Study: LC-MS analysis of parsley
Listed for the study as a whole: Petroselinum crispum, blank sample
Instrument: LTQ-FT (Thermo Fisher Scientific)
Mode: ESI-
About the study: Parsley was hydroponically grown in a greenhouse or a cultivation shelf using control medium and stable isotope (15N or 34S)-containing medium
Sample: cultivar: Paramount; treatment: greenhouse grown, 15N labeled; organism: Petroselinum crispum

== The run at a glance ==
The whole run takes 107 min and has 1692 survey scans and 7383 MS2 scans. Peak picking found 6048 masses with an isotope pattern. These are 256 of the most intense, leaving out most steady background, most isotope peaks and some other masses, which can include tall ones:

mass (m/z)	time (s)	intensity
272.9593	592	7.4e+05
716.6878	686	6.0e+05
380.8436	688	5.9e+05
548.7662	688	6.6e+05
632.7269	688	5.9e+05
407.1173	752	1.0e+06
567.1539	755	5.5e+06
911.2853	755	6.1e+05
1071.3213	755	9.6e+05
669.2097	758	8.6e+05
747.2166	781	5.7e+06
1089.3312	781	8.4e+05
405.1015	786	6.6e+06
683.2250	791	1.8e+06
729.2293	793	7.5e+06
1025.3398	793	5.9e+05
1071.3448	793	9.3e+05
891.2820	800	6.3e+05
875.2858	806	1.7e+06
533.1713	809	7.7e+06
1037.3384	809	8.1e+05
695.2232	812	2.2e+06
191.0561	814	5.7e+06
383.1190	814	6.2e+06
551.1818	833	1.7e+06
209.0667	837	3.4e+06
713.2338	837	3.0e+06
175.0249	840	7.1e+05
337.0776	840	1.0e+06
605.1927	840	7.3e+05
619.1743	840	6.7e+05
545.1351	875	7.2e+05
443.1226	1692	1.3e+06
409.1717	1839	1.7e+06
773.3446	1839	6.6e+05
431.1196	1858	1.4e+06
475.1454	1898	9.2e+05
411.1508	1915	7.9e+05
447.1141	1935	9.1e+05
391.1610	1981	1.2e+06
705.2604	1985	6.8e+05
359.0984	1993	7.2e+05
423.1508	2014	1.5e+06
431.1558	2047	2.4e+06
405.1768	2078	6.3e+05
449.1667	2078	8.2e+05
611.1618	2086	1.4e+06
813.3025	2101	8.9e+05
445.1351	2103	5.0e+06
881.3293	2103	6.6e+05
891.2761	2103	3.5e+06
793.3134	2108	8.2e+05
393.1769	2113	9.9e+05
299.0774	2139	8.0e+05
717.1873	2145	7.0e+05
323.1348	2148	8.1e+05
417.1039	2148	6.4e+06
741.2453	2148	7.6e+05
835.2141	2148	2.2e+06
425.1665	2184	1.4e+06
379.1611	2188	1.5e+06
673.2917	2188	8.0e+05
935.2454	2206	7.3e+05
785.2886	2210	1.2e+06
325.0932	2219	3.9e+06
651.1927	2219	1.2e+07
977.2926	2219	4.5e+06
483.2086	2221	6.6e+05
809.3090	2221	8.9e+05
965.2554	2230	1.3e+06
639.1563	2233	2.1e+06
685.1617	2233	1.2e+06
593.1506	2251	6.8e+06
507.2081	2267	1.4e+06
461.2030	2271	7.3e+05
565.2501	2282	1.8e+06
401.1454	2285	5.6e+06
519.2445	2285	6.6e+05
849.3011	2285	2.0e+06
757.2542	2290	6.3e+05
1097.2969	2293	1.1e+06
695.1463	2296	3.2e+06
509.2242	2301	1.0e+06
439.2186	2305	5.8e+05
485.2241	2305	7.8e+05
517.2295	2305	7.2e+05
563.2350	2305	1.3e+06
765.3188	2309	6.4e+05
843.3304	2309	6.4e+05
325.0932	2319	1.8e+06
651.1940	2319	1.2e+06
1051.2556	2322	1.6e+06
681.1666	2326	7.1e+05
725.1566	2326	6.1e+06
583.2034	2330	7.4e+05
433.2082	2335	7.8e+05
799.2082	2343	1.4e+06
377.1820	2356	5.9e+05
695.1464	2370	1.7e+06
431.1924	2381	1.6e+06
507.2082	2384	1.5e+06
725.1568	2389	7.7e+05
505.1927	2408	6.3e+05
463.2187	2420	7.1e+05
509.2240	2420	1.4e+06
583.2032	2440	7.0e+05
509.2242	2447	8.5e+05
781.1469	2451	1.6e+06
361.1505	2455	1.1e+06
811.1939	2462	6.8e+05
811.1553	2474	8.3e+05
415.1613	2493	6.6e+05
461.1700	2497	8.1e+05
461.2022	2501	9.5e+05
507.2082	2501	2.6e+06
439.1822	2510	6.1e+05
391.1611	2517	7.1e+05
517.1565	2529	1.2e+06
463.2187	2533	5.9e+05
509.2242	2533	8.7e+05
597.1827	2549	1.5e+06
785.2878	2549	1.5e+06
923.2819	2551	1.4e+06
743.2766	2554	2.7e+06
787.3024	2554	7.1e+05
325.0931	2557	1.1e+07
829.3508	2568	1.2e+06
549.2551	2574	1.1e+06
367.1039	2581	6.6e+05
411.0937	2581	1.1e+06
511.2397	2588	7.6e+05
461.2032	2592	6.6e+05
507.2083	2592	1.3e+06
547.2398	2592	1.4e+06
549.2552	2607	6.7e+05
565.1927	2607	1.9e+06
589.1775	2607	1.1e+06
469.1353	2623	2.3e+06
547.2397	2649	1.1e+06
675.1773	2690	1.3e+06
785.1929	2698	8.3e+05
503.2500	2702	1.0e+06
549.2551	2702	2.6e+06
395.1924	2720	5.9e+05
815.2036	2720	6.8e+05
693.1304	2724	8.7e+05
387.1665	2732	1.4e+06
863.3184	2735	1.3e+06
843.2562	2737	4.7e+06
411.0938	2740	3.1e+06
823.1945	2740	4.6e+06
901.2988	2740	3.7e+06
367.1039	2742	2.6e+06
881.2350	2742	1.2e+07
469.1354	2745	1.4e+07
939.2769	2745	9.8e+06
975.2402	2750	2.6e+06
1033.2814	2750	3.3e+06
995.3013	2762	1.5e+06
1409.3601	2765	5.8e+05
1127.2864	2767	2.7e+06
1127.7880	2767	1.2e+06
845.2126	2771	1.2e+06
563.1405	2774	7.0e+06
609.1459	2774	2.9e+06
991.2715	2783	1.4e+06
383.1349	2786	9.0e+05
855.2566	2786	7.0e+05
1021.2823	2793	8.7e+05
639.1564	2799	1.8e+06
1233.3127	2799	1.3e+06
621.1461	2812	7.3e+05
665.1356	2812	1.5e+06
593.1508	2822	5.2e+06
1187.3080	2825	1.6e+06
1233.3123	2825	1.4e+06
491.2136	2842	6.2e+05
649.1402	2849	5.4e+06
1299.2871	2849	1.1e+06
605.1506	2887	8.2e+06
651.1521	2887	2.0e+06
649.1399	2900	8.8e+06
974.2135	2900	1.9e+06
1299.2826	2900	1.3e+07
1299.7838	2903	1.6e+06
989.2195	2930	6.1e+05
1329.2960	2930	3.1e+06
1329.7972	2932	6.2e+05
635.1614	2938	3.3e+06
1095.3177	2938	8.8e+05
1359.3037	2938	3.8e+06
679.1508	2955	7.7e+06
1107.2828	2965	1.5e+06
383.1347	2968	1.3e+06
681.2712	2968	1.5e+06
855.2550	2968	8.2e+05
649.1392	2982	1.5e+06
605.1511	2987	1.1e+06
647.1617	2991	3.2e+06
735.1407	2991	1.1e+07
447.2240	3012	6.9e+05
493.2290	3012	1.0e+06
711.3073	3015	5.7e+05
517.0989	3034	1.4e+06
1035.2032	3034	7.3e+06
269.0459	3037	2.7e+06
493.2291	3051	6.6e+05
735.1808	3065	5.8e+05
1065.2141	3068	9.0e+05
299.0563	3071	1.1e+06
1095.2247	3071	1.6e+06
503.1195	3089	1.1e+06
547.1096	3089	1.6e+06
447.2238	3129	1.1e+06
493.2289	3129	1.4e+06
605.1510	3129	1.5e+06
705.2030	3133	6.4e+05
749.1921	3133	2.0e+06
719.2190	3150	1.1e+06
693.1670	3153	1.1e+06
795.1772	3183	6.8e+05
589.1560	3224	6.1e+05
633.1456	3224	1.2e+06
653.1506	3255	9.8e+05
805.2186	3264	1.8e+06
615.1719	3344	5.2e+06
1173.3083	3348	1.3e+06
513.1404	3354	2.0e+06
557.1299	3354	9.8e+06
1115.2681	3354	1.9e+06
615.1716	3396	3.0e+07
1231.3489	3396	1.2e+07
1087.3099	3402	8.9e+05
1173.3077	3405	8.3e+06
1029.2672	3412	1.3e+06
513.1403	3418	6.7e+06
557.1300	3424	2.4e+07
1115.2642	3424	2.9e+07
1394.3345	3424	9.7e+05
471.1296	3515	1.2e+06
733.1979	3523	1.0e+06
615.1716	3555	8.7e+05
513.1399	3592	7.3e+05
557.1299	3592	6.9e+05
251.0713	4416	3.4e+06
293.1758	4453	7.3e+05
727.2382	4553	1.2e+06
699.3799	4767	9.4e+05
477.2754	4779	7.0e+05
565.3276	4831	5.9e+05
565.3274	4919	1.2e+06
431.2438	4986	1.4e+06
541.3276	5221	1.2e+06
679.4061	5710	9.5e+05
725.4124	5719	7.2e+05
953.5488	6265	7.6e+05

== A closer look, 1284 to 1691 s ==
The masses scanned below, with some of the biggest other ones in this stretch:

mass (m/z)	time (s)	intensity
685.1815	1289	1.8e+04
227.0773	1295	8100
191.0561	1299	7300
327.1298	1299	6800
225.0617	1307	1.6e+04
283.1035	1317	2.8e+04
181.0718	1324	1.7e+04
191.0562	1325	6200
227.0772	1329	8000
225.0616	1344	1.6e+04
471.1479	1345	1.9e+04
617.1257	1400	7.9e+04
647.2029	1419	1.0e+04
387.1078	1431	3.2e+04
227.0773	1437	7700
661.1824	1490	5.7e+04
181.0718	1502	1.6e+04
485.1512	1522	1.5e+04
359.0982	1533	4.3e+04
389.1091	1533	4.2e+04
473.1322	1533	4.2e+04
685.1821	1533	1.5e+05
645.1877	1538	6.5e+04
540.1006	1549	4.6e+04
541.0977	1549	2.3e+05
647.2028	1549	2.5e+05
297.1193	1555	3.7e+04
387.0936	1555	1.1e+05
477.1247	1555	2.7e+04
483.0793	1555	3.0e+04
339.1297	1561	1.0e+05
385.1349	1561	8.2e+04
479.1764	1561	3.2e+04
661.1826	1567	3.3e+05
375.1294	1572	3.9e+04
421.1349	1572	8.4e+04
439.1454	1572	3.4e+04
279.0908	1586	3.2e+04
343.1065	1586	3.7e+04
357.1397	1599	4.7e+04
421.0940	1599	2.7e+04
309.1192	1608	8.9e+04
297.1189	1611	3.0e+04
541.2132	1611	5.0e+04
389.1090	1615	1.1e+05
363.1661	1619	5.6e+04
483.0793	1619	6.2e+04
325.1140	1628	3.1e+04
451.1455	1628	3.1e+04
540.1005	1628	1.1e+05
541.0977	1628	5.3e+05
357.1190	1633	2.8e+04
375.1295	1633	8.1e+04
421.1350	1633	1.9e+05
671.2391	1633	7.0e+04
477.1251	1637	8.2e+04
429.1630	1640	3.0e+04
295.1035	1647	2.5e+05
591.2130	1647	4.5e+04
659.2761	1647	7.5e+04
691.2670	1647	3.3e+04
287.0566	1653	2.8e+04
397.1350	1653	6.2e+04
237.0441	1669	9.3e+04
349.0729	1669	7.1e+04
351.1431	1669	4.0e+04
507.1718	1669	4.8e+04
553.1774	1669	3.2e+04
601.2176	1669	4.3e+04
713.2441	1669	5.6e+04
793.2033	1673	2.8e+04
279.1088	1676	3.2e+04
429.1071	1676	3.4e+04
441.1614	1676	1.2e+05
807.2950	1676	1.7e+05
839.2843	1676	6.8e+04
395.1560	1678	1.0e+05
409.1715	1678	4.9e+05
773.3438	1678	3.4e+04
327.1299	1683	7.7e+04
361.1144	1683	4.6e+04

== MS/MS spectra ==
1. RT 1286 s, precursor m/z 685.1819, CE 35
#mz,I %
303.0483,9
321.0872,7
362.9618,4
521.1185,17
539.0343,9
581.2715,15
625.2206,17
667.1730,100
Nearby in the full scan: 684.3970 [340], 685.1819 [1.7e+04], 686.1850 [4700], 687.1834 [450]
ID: Precursor loses H2O to 667.1730. No confident formula. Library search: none.

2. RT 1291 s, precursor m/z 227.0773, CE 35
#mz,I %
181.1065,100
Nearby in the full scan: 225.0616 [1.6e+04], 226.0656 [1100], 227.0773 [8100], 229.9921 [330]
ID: Ion formula probably C7H15O8-. Another ion of the same compound would help confirm this. Much of the strong signal is not assigned to this ion.

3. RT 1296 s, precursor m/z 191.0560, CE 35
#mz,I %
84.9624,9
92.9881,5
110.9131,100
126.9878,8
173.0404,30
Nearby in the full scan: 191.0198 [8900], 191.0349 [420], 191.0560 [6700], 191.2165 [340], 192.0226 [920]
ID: Ion C7H11O6-, likely [M-H]- of C7H12O6; structure open. Much of the strong signal is not assigned to this ion. The spectrum may be mixed.

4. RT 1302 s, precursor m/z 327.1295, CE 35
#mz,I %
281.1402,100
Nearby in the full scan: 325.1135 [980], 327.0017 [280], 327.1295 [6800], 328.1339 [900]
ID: Ion formula probably C12H23O10-. A better scan would help confirm this. Much of the strong signal is not assigned to this ion.

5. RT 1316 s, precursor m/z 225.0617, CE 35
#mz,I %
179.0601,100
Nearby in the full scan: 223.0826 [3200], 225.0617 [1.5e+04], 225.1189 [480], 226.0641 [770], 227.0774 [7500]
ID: The ion is C7H13O8-.

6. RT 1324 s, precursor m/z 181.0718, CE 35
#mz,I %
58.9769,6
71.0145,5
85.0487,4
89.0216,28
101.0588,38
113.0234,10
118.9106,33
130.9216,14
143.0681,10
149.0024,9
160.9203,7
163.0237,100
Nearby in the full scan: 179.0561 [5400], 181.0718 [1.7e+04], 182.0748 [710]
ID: Ion C6H13O6-, likely [M-H]- of C6H14O6; structure open. Much of the strong signal is not assigned to this ion.

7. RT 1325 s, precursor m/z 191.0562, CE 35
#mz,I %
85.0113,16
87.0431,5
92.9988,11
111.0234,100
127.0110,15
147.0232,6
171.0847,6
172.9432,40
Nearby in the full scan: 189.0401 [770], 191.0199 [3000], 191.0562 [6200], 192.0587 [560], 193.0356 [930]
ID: Ion formula probably C7H11O6-. A better scan would help confirm this. Much of the strong signal is not assigned to this ion.

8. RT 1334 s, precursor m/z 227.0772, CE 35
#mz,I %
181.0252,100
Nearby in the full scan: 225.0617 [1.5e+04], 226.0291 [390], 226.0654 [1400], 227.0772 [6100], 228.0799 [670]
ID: Ion formula probably C7H15O8-. A better scan would help confirm this. Much of the strong signal is not assigned to this ion.

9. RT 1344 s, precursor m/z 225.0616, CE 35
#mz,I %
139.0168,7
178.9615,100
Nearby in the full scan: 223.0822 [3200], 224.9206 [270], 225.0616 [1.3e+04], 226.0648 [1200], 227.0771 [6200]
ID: Ion formula probably C7H13O8-. A better scan would help confirm this. Much of the strong signal is not assigned to this ion.

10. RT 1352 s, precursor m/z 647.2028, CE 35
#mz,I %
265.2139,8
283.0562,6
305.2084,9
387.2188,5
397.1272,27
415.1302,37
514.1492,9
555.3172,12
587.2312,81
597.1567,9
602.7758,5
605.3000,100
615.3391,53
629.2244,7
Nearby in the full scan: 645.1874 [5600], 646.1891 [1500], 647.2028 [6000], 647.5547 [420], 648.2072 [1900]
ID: Ion formula probably C24H39O20-. A better scan would help confirm this. Much of the strong signal is not assigned to this ion.

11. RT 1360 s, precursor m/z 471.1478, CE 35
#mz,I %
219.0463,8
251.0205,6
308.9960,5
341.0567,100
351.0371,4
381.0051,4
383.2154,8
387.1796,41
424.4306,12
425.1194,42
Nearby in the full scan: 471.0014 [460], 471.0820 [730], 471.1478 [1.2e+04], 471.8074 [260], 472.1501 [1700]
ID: No confident formula. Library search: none.

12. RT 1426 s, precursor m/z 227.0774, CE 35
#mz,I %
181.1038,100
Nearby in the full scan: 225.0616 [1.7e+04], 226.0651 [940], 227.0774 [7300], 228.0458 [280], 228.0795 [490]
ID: The ion is C7H15O8-. A better scan would help confirm this. Much of the strong signal is not assigned to this ion.

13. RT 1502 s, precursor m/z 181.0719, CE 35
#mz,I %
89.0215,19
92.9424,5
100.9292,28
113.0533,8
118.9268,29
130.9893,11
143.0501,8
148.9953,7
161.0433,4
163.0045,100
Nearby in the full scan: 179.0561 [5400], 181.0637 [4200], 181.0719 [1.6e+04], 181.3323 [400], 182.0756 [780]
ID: Ion formula probably C6H13O6-. Much of the strong signal is not assigned to this ion.

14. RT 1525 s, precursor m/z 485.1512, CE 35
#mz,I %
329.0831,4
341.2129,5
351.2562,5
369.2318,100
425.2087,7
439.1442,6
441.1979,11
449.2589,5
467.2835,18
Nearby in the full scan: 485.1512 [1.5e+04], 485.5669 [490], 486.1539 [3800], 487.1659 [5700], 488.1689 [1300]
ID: Ion formula probably C18H29O15-. Much of the strong signal is not assigned to this ion.

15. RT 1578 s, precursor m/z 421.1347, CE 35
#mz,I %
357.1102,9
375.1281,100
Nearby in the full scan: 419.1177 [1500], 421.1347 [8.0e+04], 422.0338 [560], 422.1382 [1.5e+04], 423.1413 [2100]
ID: The ion is C17H25O12-.
Fragment ions:
- 375.1281 C16H23O10- (CH2O2 lost)

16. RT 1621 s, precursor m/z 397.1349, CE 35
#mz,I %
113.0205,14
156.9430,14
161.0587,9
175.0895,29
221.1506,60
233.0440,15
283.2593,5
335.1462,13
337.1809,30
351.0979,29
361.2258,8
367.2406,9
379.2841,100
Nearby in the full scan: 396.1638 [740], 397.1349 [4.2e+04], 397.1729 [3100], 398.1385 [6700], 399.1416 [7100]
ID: Ion formula probably C15H25O12-. Another ion of the same compound would help confirm this. Much of the strong signal is not assigned to this ion.

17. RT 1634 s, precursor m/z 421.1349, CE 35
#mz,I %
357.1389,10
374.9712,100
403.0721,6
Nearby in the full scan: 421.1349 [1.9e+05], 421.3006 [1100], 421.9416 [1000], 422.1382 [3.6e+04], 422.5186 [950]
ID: Ion formula probably C17H25O12-. Another ion of the same compound would help confirm this. Much of the strong signal is not assigned to this ion.

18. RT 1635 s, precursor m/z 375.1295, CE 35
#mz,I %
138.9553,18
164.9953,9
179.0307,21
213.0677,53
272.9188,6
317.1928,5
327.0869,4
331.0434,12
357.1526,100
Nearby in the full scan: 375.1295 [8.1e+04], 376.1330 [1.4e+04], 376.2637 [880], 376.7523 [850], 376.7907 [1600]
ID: Ion formula probably C16H23O10-. A better scan would help confirm this. Much of the strong signal is not assigned to this ion.

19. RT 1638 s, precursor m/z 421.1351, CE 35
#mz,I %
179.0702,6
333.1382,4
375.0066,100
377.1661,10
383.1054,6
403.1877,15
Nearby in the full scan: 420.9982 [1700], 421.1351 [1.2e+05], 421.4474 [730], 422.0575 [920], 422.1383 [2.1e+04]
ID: Ion formula probably C17H25O12-. Another ion of the same compound would help confirm this. Much of the strong signal is not assigned to this ion.

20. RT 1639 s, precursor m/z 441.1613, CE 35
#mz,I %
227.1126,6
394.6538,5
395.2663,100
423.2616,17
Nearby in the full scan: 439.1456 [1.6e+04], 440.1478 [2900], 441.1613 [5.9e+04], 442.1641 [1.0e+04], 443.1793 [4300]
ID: Ion formula probably C17H29O13-. A better scan would help confirm this. Much of the strong signal is not assigned to this ion.

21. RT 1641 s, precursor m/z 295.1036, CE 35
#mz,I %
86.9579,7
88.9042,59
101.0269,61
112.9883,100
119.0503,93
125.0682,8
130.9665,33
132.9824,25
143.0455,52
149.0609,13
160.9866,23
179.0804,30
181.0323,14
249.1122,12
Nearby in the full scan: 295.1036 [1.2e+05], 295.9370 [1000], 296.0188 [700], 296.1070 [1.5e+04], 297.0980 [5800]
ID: Candidate ion formulas, none certain: C12H15N4O5-, score 0.09. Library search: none.

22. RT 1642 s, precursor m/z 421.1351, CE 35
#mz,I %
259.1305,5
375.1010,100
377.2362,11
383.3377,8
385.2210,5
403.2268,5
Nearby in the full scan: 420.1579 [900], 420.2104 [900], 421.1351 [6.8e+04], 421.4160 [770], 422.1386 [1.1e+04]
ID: Ion formula probably C17H25O12-. Another ion of the same compound would help confirm this. Much of the strong signal is not assigned to this ion.

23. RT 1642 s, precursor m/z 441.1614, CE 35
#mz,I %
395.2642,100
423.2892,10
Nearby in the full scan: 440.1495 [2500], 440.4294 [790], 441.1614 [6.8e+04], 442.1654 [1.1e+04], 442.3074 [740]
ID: Ion formula probably C17H29O13-. A better scan would help confirm this. Much of the strong signal is not assigned to this ion.

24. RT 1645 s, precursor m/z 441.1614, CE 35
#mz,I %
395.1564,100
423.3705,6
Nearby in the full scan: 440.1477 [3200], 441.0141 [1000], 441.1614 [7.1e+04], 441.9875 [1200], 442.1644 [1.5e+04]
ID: Ion formula probably C17H29O13-.
Fragment ions:
- 395.1564 C16H27O11- (CH2O2 lost)

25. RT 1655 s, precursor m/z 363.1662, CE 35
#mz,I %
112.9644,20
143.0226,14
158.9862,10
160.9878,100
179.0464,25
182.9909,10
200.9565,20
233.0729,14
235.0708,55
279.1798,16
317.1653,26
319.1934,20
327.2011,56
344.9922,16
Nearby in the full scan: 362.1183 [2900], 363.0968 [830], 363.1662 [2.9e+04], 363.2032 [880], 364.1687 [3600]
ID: Ion formula probably C16H27O9-. Another ion of the same compound would help confirm this. Much of the strong signal is not assigned to this ion.

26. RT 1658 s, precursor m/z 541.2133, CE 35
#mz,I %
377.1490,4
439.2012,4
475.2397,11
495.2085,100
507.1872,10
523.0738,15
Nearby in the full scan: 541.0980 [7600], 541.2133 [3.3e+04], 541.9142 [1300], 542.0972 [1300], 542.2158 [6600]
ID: Ion formula probably C22H37O15-.
Fragment ions:
- 495.2085 C21H35O13- (CH2O2 lost)

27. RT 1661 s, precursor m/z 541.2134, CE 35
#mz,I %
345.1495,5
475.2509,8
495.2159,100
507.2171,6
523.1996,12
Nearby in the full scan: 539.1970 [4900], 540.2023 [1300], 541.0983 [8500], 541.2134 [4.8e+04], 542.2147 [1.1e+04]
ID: Ion formula probably C22H37O15-. A better scan would help confirm this.

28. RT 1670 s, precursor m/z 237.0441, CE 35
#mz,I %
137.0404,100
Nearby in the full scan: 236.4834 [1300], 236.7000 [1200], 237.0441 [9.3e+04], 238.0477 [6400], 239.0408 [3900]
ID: Candidate ion formulas, none certain: C11H10ClN2O2-, score 0.15. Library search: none.

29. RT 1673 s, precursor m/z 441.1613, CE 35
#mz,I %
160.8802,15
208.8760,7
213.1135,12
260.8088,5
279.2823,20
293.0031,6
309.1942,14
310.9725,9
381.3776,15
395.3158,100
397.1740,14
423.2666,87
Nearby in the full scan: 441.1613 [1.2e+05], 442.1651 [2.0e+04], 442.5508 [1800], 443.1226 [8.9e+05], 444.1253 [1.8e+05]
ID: Ion formula probably C17H29O13-. Another ion of the same compound would help confirm this. Much of the strong signal is not assigned to this ion.

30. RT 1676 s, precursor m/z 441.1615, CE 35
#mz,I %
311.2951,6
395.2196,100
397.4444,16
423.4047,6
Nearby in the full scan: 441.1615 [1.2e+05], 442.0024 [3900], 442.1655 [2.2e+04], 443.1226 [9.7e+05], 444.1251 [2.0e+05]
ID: Ion formula probably C17H29O13-. Another ion of the same compound would help confirm this. Much of the strong signal is not assigned to this ion.

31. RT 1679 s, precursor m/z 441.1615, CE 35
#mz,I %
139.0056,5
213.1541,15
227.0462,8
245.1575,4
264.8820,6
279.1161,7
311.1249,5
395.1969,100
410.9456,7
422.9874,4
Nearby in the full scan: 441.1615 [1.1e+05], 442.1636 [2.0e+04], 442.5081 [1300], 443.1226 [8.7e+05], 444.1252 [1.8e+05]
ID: Ion formula probably C17H29O13-. Another ion of the same compound would help confirm this. Much of the strong signal is not assigned to this ion.

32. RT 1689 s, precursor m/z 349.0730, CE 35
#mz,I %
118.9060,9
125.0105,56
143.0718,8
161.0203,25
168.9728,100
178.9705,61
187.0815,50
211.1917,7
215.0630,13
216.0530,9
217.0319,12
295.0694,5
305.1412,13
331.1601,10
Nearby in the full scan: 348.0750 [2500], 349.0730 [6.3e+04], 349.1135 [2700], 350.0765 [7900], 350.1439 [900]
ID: Precursor loses C5H8O4 to 217.0319. No confident formula. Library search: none.

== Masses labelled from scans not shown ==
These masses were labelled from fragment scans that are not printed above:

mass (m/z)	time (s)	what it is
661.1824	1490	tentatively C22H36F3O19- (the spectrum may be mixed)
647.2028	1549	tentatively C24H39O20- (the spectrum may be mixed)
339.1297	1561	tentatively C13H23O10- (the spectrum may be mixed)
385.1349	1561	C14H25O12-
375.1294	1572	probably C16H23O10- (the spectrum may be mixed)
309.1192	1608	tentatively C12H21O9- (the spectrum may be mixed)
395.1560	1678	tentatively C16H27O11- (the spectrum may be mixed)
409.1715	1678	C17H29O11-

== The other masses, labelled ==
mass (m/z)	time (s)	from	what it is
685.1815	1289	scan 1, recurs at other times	unlabelled (perhaps background, or a peak's tail)
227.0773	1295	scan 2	tentatively C7H15O8- (the spectrum may be mixed)
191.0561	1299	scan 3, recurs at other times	probably C7H12O6 [M-H]- (the spectrum may be mixed) (perhaps background, or a peak's tail)
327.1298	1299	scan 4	tentatively C12H23O10- (the spectrum may be mixed)
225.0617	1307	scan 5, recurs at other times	probably C7H13O8- (perhaps background, or a peak's tail)
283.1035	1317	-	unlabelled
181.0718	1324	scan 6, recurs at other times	probably C6H14O6 [M-H]- (the spectrum may be mixed) (perhaps background, or a peak's tail)
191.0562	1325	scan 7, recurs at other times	tentatively C7H11O6- (the spectrum may be mixed) (perhaps background, or a peak's tail)
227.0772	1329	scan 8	tentatively C7H15O8- (the spectrum may be mixed)
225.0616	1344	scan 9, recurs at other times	tentatively C7H13O8- (the spectrum may be mixed) (perhaps background, or a peak's tail)
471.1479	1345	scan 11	unlabelled
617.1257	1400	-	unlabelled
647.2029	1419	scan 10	tentatively C24H39O20- (the spectrum may be mixed)
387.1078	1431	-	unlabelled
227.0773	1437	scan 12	probably C7H15O8- (the spectrum may be mixed)
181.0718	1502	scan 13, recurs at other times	tentatively C6H13O6- (the spectrum may be mixed) (perhaps background, or a peak's tail)
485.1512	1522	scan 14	tentatively C18H29O15- (the spectrum may be mixed)
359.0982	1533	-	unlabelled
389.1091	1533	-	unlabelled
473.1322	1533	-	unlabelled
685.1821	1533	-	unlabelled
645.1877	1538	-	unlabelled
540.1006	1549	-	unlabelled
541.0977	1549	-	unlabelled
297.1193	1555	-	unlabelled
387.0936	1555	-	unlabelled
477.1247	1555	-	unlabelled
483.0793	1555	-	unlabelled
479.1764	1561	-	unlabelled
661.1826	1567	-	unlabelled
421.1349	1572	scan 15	C17H25O12-
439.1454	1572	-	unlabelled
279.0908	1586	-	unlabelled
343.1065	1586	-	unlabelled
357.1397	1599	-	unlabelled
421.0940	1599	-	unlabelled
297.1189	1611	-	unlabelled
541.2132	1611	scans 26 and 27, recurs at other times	tentatively C22H37O15- (perhaps background, or a peak's tail)
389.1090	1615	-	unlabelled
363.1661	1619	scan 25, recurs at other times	tentatively C16H27O9- (the spectrum may be mixed) (perhaps background, or a peak's tail)
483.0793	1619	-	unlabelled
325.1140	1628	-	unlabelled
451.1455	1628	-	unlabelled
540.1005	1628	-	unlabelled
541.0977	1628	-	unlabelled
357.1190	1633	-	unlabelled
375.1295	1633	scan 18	tentatively C16H23O10- (the spectrum may be mixed)
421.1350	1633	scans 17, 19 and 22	tentatively C17H25O12- (the spectrum may be mixed)
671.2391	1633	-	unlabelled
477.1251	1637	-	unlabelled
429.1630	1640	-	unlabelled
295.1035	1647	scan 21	unlabelled
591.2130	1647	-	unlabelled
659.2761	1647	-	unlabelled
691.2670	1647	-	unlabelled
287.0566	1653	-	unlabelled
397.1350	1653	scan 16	tentatively C15H25O12- (the spectrum may be mixed)
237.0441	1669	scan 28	unlabelled
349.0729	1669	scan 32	unlabelled
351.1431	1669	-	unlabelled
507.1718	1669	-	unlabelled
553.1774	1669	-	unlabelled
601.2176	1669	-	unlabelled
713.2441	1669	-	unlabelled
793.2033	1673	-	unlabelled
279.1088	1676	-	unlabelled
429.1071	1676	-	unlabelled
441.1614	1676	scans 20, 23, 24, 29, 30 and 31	tentatively C17H29O13- (the spectrum may be mixed)
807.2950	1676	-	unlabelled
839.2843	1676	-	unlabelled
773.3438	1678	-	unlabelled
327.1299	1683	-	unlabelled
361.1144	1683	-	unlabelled